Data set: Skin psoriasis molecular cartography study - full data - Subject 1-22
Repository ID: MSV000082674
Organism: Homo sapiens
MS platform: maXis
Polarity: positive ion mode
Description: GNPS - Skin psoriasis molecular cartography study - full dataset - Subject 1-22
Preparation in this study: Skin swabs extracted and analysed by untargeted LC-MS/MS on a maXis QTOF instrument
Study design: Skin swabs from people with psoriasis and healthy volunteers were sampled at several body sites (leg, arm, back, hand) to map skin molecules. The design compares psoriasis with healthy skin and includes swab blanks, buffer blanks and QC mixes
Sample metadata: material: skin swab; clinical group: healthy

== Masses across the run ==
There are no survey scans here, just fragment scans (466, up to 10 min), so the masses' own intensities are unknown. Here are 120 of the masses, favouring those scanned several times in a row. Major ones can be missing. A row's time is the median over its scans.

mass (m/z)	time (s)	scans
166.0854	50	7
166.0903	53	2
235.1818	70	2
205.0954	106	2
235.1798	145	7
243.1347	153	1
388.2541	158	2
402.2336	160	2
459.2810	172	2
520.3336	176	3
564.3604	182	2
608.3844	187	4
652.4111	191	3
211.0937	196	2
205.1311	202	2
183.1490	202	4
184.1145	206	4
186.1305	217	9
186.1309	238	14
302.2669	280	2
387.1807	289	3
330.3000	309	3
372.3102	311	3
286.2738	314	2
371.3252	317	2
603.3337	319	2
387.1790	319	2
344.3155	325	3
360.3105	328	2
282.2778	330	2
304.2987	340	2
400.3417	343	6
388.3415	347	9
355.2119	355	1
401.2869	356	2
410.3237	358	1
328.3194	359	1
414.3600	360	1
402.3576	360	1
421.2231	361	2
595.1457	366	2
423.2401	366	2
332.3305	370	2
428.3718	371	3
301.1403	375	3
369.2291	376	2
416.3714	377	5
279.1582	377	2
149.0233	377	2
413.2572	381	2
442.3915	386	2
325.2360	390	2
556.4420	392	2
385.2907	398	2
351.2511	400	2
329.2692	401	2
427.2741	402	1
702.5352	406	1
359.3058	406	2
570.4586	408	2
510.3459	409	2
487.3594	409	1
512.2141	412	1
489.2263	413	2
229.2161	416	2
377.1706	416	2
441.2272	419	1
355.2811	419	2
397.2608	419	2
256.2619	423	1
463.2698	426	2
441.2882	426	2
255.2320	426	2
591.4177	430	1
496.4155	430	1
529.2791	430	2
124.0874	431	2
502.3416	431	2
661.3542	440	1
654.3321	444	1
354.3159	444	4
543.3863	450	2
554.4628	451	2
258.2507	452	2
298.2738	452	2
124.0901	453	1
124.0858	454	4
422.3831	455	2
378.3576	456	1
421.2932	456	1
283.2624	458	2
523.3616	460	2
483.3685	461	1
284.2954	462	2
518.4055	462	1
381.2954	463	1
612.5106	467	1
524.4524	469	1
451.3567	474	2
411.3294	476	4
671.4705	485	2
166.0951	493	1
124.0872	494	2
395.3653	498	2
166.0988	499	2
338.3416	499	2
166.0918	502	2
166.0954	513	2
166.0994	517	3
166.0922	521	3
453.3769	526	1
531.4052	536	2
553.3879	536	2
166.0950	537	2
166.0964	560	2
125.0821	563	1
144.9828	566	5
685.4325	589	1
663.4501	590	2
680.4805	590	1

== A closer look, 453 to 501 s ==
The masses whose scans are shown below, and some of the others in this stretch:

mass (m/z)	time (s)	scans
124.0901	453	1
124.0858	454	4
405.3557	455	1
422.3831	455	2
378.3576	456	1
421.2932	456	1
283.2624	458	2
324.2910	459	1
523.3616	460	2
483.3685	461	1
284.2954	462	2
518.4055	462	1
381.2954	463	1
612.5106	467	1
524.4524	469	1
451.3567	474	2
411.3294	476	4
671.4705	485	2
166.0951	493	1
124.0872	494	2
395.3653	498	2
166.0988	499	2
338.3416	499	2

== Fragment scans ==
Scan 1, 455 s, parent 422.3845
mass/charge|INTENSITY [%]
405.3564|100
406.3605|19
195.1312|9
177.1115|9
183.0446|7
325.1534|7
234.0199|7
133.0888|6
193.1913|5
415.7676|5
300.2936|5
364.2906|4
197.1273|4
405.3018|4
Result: Likely formula C23H48O5 ([M+NH4]+, ion C23H52NO5+). This scan alone may not settle the call. Estimated probability 0.70.
Fragment ions: 405.3564: C23H49O5+ (NH3 lost)
Candidates for C23H48O5 [M+NH4]+, with the chance of each: 2-[2-[2-(2-pentadecoxyethoxy)ethoxy]ethoxy]ethanol, CCCCCCCCCCCCCCCOCCOCCOCCOCCO (24%) | none of these (76%)

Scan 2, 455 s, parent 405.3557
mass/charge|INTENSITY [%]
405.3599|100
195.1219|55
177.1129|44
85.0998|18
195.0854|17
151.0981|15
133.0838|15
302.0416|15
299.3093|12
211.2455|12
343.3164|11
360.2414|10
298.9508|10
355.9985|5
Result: Elutes with scan 1, and the two masses fit one molecule, C23H48O5, as [M+NH4]+ there and [M+H]+ here. Tentatively 2-[2-[2-(2-pentadecoxyethoxy)ethoxy]ethoxy]ethanol, CCCCCCCCCCCCCCCOCCOCCOCCOCCO or a related isomer (C23H48O5, [M+H]+).

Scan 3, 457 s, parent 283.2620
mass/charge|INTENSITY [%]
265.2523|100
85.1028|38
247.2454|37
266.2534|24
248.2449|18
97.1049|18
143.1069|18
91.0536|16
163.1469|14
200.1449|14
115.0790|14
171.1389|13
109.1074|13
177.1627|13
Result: Likely formula C18H34O2 ([M+H]+, ion C18H35O2+). Some main peaks are unassigned, so the spectrum may be mixed.

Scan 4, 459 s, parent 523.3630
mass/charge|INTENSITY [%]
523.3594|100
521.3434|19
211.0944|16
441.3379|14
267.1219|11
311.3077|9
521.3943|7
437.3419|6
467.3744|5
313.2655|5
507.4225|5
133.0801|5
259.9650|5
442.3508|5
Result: Ion formula probably C28H52NaO7+. This scan alone may not settle the call.

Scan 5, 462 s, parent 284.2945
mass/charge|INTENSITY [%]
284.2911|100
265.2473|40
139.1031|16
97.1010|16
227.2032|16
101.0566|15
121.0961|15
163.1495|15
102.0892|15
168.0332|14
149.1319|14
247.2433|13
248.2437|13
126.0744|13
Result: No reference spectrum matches. No confident formula. Small ions: 97.1010 C7H13+.

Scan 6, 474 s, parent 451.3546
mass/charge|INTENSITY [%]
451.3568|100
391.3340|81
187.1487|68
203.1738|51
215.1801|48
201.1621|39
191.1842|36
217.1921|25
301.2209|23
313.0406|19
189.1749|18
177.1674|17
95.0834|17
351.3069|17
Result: Ion formula probably C31H47O2+.

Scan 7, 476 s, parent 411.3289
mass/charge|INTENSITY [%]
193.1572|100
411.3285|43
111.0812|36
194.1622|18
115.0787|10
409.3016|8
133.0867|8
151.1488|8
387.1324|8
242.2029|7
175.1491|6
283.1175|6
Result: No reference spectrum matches. No confident formula. Small ions: 151.1488 C11H19+, 111.0812 C7H11O+.

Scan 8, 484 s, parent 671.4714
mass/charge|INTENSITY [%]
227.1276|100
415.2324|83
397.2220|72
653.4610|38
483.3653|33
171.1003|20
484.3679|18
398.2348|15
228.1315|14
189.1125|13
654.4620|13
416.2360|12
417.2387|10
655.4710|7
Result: Ion formula probably C37H67O10+.
Fragment ions: 653.4610: C37H65O9+ (H2O lost) | 483.3653: C28H51O6+ | 415.2324: C21H35O8+ | 397.2220: C21H33O7+ | 227.1276: C12H19O4+ | 189.1125: C9H17O4+ | 171.1003: C9H15O3+

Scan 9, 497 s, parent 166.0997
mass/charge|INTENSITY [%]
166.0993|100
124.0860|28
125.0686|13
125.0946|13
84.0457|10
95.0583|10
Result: Ion formula probably C6H17NO2P+. This scan alone may not settle the call.

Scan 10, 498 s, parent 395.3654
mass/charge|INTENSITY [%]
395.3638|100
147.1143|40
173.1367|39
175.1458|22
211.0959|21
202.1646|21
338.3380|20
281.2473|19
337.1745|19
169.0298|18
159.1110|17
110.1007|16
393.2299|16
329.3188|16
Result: Ion formula C29H47+; adduct and structure open. This scan alone may not settle the call. Some main peaks are unassigned, so the spectrum may be mixed.

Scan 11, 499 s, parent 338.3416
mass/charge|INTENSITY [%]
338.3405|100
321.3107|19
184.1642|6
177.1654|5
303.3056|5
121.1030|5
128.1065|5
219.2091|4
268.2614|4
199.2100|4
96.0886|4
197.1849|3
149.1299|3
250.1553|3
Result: Ion formula C22H44NO+; adduct and structure open.

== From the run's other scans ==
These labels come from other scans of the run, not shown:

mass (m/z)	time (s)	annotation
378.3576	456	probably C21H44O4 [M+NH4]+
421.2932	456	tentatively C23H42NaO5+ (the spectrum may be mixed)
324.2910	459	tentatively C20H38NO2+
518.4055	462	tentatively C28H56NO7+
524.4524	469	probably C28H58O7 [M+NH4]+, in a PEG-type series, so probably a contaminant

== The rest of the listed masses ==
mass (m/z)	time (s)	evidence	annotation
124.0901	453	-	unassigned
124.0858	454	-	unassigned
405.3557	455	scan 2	tentatively 2-[2-[2-(2-pentadecoxyethoxy)ethoxy]ethoxy]ethanol or an isomer, C23H48O5 [M+H]+, usually a lab contaminant
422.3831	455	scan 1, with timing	probably [M+NH4]+ of the molecule that gives 405.3557 (C23H48O5), usually a lab contaminant
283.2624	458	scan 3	probably C18H34O2 [M+H]+ (the spectrum may be mixed)
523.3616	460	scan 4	tentatively C28H52NaO7+
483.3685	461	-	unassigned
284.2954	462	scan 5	unassigned
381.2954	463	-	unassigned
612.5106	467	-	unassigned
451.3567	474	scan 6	tentatively C31H47O2+
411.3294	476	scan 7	unassigned
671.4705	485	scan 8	tentatively C37H67O10+
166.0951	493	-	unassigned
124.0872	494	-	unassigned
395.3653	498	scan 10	probably C29H47+ (the spectrum may be mixed)
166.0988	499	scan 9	tentatively C6H17NO2P+
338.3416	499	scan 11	probably C22H44NO+

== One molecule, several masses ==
- At 455 s, 2 masses probably come from one molecule, tentatively 2-[2-[2-(2-pentadecoxyethoxy)ethoxy]ethoxy]ethanol or an isomer (C23H48O5), usually a lab contaminant: 405.3557 [M+H]+ and 422.3831 [M+NH4]+.